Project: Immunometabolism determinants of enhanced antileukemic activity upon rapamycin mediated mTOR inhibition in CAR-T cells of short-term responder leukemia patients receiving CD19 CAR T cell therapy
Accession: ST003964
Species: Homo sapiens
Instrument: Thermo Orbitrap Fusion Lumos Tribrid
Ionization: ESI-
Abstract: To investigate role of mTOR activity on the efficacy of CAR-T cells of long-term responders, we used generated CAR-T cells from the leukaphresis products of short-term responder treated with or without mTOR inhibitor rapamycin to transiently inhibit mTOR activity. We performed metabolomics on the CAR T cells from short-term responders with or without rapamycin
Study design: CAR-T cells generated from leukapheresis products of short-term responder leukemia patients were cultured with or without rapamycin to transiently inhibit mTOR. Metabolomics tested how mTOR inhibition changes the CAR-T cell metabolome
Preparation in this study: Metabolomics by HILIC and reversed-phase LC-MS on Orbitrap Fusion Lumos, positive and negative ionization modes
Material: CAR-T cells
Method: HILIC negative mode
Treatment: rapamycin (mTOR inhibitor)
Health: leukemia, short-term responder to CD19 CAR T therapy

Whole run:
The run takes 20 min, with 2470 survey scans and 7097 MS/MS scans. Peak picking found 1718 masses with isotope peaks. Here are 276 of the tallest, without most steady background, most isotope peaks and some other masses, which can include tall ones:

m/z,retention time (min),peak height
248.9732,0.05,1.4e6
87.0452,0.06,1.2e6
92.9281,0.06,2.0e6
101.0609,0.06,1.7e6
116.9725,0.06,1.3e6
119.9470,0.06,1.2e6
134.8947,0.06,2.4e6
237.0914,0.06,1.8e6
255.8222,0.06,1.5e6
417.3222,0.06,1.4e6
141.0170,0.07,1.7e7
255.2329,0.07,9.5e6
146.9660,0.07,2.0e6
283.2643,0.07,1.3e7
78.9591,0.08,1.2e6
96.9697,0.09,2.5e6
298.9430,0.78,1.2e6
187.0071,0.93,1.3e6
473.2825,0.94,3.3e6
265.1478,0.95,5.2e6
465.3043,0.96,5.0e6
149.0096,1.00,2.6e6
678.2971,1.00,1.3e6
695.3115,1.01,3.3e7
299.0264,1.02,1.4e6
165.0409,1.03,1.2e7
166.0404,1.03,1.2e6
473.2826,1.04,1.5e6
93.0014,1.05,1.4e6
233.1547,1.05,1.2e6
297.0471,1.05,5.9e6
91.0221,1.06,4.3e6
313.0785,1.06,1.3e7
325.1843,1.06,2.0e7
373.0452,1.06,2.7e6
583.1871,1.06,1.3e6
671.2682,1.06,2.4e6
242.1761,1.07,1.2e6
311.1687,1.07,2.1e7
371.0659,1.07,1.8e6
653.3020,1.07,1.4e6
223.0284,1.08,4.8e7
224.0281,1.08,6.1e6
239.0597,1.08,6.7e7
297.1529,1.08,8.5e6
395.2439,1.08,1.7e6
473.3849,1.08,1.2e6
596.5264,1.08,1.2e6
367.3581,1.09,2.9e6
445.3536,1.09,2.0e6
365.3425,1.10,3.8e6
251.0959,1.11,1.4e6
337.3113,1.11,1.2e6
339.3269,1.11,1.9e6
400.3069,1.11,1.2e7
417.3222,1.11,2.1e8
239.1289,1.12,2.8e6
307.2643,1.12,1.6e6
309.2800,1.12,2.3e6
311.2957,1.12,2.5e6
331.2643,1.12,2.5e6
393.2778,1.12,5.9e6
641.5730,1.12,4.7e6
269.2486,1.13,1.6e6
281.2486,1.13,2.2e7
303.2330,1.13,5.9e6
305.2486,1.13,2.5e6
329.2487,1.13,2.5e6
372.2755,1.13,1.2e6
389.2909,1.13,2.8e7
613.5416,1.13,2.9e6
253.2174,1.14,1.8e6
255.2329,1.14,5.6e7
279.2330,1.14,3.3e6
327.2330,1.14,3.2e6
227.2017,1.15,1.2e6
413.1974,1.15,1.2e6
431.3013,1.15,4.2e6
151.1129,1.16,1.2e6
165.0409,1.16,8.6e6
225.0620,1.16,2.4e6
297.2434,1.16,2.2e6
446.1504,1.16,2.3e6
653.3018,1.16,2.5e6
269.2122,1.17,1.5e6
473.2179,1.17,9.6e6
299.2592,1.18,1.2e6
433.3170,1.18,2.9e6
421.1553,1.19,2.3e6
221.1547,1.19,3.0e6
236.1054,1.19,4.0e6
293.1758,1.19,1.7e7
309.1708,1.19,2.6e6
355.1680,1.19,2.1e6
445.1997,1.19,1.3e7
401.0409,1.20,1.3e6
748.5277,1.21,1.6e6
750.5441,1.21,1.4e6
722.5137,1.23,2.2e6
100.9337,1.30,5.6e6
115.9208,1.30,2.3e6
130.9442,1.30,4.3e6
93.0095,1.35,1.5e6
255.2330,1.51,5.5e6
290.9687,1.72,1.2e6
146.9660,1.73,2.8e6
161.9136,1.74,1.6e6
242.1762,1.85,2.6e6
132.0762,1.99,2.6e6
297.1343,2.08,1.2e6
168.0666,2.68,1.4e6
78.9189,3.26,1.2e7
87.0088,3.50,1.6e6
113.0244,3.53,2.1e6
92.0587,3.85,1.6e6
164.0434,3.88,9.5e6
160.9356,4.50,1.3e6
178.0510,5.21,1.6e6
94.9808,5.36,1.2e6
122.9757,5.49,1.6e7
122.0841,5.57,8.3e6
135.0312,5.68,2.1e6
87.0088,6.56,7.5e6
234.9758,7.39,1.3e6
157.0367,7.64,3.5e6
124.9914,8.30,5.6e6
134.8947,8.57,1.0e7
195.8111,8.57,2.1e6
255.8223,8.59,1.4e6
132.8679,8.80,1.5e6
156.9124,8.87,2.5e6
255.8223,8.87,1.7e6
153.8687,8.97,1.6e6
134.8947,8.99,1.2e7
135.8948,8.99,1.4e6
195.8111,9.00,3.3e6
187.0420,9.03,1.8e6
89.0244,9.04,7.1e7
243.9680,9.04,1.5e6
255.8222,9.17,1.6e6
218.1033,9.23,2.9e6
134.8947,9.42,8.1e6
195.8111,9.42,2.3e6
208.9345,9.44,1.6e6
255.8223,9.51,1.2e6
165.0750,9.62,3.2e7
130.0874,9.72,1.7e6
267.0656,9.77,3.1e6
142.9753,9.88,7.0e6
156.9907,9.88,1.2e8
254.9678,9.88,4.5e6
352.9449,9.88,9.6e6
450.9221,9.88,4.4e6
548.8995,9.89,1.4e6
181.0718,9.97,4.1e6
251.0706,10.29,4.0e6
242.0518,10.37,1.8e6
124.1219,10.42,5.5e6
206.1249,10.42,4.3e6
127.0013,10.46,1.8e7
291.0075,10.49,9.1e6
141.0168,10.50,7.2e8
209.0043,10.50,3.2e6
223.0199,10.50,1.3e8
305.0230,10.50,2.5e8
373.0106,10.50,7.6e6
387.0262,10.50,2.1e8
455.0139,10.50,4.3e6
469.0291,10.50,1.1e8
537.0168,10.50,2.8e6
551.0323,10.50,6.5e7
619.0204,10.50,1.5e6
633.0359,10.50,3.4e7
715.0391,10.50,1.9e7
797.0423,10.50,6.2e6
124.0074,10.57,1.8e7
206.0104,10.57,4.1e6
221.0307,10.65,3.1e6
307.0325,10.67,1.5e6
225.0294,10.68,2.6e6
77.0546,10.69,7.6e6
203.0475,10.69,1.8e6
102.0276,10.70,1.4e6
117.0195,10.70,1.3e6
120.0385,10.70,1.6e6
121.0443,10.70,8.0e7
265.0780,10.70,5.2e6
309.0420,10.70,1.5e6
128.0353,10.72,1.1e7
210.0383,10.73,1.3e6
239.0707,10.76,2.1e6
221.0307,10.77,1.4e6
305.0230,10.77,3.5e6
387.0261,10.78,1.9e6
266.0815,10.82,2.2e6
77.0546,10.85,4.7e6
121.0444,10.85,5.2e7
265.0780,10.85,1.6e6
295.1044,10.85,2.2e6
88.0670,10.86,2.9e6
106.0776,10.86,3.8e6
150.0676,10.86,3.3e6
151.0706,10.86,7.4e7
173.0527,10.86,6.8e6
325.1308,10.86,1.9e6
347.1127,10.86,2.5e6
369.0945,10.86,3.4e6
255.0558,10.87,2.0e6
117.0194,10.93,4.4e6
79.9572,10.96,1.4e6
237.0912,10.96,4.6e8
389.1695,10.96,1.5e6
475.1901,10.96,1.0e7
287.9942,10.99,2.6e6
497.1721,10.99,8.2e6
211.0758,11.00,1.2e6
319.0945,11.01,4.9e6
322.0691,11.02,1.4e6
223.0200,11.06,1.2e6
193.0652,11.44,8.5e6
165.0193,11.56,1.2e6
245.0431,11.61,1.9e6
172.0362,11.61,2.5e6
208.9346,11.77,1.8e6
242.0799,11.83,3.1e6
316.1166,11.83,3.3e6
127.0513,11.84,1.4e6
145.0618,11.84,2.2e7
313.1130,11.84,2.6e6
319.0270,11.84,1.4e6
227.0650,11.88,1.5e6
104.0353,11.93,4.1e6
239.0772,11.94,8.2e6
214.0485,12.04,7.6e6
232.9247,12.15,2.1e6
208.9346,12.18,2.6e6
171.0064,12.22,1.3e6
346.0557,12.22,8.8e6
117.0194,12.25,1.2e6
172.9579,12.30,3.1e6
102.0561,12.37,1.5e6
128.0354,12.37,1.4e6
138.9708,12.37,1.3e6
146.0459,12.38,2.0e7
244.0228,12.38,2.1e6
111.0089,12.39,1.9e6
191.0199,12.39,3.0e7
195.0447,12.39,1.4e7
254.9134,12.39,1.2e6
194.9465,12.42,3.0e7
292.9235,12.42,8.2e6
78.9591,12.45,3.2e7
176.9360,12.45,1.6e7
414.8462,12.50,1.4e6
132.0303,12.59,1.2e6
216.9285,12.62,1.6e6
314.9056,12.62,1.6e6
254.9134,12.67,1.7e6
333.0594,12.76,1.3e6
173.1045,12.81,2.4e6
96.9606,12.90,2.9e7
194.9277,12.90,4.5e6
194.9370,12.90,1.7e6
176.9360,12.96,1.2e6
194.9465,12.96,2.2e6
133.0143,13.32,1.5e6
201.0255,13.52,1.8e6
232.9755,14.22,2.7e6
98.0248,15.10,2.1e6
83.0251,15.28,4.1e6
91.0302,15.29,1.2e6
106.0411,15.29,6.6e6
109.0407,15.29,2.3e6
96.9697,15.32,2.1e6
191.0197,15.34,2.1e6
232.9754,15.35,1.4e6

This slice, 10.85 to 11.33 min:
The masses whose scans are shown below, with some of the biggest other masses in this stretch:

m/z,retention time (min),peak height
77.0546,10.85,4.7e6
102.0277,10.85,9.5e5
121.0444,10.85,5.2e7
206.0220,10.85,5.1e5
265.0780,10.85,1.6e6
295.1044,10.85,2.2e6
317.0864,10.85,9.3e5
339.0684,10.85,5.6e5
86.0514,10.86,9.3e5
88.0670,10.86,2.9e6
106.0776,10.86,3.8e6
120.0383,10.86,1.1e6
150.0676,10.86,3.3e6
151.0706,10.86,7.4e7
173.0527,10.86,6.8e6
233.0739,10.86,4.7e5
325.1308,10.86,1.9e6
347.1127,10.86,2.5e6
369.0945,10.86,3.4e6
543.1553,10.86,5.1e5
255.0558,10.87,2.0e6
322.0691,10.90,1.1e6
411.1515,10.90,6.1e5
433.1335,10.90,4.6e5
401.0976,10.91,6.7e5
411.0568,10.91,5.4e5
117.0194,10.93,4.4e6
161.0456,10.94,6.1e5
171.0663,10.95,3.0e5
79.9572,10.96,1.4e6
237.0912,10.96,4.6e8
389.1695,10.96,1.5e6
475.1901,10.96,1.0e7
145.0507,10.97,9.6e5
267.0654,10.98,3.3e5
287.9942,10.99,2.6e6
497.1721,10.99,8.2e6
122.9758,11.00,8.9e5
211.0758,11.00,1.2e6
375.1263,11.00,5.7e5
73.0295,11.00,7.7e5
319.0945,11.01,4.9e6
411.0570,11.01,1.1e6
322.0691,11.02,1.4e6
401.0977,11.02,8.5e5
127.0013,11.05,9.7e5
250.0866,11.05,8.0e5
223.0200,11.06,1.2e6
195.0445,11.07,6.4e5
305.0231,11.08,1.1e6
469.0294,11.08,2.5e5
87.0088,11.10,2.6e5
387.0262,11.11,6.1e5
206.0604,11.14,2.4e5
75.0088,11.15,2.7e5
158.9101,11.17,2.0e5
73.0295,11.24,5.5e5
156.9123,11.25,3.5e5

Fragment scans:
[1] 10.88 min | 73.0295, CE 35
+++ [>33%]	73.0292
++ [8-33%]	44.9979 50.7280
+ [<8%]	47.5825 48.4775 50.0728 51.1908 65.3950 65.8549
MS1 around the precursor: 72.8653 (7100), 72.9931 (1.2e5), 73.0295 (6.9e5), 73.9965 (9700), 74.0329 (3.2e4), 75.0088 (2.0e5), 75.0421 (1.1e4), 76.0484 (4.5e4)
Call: Ion formula C3H5O2-; adduct and structure open.

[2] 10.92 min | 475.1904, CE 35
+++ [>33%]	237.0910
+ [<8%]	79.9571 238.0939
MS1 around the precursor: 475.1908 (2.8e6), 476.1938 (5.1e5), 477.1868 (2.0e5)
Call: Best ion formula, uncertain: C16H35N4O8S2-.

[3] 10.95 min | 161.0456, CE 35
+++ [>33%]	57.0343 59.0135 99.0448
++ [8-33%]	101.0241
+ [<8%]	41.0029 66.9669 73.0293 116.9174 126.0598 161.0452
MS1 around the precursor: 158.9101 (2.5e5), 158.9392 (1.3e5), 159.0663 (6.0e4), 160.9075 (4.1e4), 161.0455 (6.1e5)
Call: C6H10O5, seen as [M-H]-. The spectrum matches Meglutol, CC(O)(CC(=O)O)CC(=O)O (MSI level 2). Stereochemistry is not determined.
Assigned peaks:
- 41.0029 = C2HO-
- 57.0343 = C3H5O-
- 59.0135 = C2H3O2- acetate or sugar cross-ring ion
- 99.0448 = C5H7O2- (CH2O3 lost)
- 101.0241 = C4H5O3- from *C(C)(O)CC(=O)O
- 161.0452 = C6H9O5- precursor

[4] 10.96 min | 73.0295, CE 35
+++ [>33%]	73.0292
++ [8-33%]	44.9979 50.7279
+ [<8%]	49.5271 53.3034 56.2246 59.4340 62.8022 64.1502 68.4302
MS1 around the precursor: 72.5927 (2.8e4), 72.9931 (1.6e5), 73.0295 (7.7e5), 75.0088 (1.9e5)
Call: Ion formula C3H5O2-; adduct and structure open. A better scan would help confirm this.

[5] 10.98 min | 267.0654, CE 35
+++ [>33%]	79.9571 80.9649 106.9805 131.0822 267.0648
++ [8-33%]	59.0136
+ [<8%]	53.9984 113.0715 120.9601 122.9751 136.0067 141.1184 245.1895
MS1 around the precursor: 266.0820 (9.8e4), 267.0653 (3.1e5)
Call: C8H15N2O6S-; most likely C8H16N2O6S as [M-H]-. No structure assigned.
Candidates for C8H16N2O6S [M-H]-, with the chance of each:
- O=CN(CCO)CCN(C=O)CCS(=O)(=O)O (48%)
- something else (52%)
Assigned peaks:
- 53.9984 = C2NO-
- 59.0136 = C2H3O2-
- 80.9649 = HO3S-
- 106.9805 = C2H3O3S-
- 113.0715 = C5H9N2O-
- 120.9601 = C2HO4S-
- 122.9751 = C2H3O4S-
- 131.0822 = C5H11N2O2-
- 136.0067 = C3H6NO3S-
- 267.0648 = C8H15N2O6S- precursor

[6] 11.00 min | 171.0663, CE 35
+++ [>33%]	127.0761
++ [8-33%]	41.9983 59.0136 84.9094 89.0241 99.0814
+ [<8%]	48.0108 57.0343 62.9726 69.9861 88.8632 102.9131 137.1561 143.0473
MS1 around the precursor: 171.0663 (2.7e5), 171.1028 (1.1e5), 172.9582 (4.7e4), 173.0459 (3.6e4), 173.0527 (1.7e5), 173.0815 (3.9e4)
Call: Best ion formula, uncertain: C8H11O4-. The call may need more than this one scan.
Assigned peaks:
- 57.0343 = C3H5O-
- 59.0136 = C2H3O2-
- 89.0241 = C3H5O3- (C5H6O lost)
- 99.0814 = C6H11O- (C2O3 lost)
- 127.0761 = C7H11O2- (CO2 lost)

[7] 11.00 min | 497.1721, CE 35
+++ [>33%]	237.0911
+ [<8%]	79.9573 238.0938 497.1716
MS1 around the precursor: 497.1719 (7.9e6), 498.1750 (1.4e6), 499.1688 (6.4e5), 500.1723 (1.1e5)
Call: Best ion formula, uncertain: C16H34N4NaO8S2-. This ion alone may not settle the call.

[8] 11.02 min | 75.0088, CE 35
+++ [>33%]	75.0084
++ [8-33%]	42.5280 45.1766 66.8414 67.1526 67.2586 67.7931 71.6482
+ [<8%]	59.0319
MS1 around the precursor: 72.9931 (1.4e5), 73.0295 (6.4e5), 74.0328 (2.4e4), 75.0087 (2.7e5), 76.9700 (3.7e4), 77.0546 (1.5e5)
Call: Ion formula C2H3O3-; adduct and structure open. A better scan would help confirm this.

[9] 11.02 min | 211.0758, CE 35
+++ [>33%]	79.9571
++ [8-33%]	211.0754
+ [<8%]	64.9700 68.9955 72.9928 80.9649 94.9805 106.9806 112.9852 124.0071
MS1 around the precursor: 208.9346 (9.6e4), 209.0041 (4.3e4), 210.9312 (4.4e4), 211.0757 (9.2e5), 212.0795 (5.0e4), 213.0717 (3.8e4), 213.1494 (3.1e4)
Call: Tentatively 2-[2-(2-hydroxyethylamino)ethylamino]ethanesulfonic acid, O=S(=O)(O)CCNCCNCCO (C6H16N2O4S, [M-H]-).
Candidates for C6H16N2O4S [M-H]-, with the chance of each:
- 2-[2-(2-hydroxyethylamino)ethylamino]ethanesulfonic acid, O=S(=O)(O)CCNCCNCCO (52%)
- something else (48%)

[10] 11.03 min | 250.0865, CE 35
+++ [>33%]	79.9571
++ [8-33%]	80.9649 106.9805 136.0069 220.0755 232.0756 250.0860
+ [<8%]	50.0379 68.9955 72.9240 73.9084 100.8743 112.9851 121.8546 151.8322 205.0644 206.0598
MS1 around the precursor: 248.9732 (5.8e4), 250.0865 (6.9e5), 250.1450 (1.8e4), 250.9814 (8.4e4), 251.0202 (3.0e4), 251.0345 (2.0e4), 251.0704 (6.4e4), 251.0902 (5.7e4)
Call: C8H16N3O4S-; most likely C8H17N3O4S as [M-H]-. No structure assigned.
Candidates for C8H17N3O4S [M-H]-, with the chance of each:
- NC(=O)CN1CCN(CCS(=O)(=O)O)CC1 (in silico) (14%)
- CN1C=CN(CCCC(NO)S(=O)(=O)O)C1 (3%)
- something else (83%)
Assigned peaks:
- 80.9649 = HO3S-
- 106.9805 = C2H3O3S-
- 136.0069 = C3H6NO3S-
- 205.0644 = C7H13N2O3S- (CH3NO lost)
- 220.0755 = C7H14N3O3S- (CH2O lost)
- 232.0756 = C8H14N3O3S- (H2O lost)
- 250.0860 = C8H16N3O4S- precursor

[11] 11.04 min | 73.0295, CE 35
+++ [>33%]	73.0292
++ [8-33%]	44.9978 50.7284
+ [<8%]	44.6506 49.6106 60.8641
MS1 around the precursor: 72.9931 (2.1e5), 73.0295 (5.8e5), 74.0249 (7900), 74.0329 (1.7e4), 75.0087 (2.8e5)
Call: Ion formula C3H5O2-; adduct and structure open. A better scan would help confirm this.

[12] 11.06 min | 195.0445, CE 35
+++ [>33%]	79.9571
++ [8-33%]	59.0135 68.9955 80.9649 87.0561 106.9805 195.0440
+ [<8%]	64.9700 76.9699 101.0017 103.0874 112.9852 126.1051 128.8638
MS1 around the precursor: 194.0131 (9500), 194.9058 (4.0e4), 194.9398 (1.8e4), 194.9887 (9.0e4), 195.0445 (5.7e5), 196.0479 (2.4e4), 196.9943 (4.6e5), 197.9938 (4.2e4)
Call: C5H11N2O4S-; most likely C5H12N2O4S as [M-H]-. No structure assigned.
Candidates for C5H12N2O4S [M-H]-, with the chance of each:
- 2-(2-aminopropanoylamino)ethanesulfonic acid, CC(N)C(=O)NCCS(=O)(=O)O (30%)
- CCCN(CCS(=O)(=O)O)N=O (in silico) (4%)
- something else (66%)
Assigned peaks:
- 59.0135 = C2H3O2-
- 80.9649 = HO3S-
- 87.0561 = C3H7N2O-
- 106.9805 = C2H3O3S- (C3H8N2O lost)
- 195.0440 = C5H11N2O4S- precursor

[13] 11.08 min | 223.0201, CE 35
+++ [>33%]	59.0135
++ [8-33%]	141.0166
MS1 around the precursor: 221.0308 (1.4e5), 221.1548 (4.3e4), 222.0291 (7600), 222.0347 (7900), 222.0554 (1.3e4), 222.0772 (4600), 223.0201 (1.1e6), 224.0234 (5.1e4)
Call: Likely salt cluster ion: C6H9O6Na2-.

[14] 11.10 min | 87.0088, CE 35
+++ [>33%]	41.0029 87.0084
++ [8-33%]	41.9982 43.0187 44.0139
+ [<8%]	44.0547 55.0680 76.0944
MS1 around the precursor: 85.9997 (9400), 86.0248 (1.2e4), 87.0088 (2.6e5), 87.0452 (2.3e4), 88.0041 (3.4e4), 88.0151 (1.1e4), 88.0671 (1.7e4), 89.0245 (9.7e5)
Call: Ion formula C3H3O3-; adduct and structure open. A better scan would help confirm this.
Assigned peaks:
- 41.0029 = C2HO- (CH2O2 lost)
- 43.0187 = C2H3O- (CO2 lost)
- 87.0084 = C3H3O3- precursor

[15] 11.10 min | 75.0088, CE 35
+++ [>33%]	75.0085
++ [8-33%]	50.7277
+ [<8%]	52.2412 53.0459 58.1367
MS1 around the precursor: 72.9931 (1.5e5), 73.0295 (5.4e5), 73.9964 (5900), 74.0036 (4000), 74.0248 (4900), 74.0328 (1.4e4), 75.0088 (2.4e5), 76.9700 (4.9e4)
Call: Ion formula C2H3O3-; adduct and structure open. A better scan would help confirm this.

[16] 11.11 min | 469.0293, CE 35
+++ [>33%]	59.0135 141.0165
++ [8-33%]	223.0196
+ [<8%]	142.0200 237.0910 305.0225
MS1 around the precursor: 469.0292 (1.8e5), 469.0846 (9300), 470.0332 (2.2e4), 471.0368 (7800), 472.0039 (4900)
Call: Likely salt cluster ion: C12H18O12Na5-.

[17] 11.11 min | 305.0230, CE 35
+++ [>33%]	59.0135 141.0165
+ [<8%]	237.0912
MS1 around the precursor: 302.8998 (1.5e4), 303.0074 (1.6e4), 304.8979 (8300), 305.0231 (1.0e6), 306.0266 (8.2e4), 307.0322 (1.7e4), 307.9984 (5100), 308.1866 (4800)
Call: Likely salt cluster ion: C8H12O8Na3-.

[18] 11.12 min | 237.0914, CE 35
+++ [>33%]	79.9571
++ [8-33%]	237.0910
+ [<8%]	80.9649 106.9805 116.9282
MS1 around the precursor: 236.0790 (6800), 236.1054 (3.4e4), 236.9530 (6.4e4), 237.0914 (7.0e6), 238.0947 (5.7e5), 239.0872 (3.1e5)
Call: 4-(2-Hydroxyethyl)-1-piperazineethanesulfonic acid, O=S(=O)(O)CCN1CCN(CCO)CC1; C8H18N2O4S, [M-H]-. No standard was run. Class: Diazinanes.
Candidates for C8H18N2O4S [M-H]-, with the chance of each:
- 4-(2-Hydroxyethyl)-1-piperazineethanesulfonic acid, O=S(=O)(O)CCN1CCN(CCO)CC1 (95%)
- something else (5%)
Assigned peaks:
- 80.9649 = HO3S-
- 106.9805 = C2H3O3S-
- 237.0910 = C8H17N2O4S- precursor

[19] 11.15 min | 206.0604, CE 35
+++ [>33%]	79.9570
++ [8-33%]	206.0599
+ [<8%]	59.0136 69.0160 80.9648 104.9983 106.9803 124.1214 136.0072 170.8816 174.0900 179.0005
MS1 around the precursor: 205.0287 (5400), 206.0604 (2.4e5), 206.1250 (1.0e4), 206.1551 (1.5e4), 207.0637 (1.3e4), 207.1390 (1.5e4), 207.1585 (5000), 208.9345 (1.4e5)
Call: C6H12N3O3S-; most likely C6H13N3O3S as [M-H]-. No structure assigned. Class: Organic sulfonic acids and derivatives.
Candidates for C6H13N3O3S [M-H]-, with the chance of each:
- O=S(=O)(O)CCNCC1=NCCN1 (in silico) (15%)
- O=S(=O)(O)CCNC1=NCCCN1 (in silico) (6%)
- something else (79%)
Assigned peaks:
- 80.9648 = HO3S-
- 106.9803 = C2H3O3S- (C4H9N3 lost)
- 206.0599 = C6H12N3O3S- precursor

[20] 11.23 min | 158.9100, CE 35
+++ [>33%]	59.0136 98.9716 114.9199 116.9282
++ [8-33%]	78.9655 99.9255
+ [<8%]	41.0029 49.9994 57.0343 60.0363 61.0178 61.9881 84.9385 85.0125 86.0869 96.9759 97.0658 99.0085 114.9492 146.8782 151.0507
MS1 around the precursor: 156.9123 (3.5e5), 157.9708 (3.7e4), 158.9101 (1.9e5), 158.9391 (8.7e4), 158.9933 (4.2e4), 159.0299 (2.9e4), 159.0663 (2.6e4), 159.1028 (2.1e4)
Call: Likely inorganic or metal-containing ion. The spectrum may be mixed.

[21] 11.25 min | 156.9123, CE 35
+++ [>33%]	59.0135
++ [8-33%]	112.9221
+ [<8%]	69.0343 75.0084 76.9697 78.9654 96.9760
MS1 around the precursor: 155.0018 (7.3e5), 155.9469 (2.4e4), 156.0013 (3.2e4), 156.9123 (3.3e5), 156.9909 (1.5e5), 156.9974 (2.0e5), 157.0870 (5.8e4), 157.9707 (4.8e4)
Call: No confident match or formula. The spectrum may be mixed.

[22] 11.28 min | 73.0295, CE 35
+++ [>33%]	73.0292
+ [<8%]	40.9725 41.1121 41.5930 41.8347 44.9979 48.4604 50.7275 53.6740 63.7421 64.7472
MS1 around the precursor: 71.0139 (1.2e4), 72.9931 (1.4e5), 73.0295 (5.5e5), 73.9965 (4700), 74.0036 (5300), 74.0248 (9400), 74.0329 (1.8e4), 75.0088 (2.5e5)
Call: Ion formula C3H5O2-; adduct and structure open. A better scan would help confirm this.

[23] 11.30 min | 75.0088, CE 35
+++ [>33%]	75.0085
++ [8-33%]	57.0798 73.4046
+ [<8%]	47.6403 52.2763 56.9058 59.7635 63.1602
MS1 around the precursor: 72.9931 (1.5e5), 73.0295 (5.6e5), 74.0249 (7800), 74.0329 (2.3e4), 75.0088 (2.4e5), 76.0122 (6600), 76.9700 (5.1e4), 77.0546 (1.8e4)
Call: Ion formula C2H3O3-; adduct and structure open. A better scan would help confirm this.

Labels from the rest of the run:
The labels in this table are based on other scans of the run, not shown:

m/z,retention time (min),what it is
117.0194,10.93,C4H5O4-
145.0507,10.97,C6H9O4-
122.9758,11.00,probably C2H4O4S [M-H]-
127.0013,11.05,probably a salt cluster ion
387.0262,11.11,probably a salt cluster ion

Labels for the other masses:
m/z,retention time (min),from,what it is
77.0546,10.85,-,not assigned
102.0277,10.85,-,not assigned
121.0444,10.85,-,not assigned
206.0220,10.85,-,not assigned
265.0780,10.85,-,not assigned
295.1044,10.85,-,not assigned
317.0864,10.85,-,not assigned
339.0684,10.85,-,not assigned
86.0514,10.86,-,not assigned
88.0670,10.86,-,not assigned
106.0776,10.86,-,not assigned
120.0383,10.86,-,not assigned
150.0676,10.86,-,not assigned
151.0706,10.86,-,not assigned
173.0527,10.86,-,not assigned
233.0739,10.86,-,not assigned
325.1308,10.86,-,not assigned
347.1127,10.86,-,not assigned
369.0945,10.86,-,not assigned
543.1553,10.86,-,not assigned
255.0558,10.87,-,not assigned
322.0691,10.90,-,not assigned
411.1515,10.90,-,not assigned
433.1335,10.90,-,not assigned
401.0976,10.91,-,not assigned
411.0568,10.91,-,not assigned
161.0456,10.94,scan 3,"putatively Meglutol, C6H10O5 [M-H]-"
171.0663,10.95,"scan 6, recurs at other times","tentatively C8H11O4- (perhaps background, or a peak's tail)"
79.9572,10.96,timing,"probably an in-source fragment of the molecule that gives 237.0912 (C8H18N2O4S), usually a lab contaminant"
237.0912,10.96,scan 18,"4-(2-Hydroxyethyl)-1-piperazineethanesulfonic acid, C8H18N2O4S [M-H]-, usually a lab contaminant"
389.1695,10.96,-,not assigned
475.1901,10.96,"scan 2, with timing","probably [2M-H]- of the molecule that gives 237.0912 (C8H18N2O4S), usually a lab contaminant"
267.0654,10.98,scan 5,probably C8H16N2O6S [M-H]-
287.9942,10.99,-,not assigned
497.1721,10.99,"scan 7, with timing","probably [2M+Na-2H]- of the molecule that gives 237.0912 (C8H18N2O4S), usually a lab contaminant"
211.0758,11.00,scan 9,"tentatively 2-[2-(2-hydroxyethylamino)ethylamino]ethanesulfonic acid, C6H16N2O4S [M-H]-, usually a lab contaminant"
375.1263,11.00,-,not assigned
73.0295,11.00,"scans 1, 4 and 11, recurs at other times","probably C3H5O2- (perhaps background, or a peak's tail)"
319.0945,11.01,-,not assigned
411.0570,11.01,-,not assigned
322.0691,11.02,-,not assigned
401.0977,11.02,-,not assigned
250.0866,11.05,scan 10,probably C8H17N3O4S [M-H]-
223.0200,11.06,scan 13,probably a salt cluster ion
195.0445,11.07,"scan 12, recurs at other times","probably C5H12N2O4S [M-H]- (perhaps background, or a peak's tail)"
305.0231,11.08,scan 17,probably a salt cluster ion
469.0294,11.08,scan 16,probably a salt cluster ion
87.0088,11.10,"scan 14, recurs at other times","probably C3H3O3- (perhaps background, or a peak's tail)"
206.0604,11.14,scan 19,probably C6H13N3O3S [M-H]-
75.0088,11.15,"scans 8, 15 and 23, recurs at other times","probably C2H3O3- (perhaps background, or a peak's tail)"
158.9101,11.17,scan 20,probably an inorganic or metal-containing ion
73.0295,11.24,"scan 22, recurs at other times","probably C3H5O2- (perhaps background, or a peak's tail)"
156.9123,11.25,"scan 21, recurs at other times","not assigned (perhaps background, or a peak's tail)"

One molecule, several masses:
- At 10.96 min, 4 masses probably come from one molecule, 4-(2-Hydroxyethyl)-1-piperazineethanesulfonic acid (C8H18N2O4S), usually a lab contaminant: 237.0912 [M-H]-, 475.1901 [2M-H]-, 497.1721 [2M+Na-2H]- and 79.9572 fragment.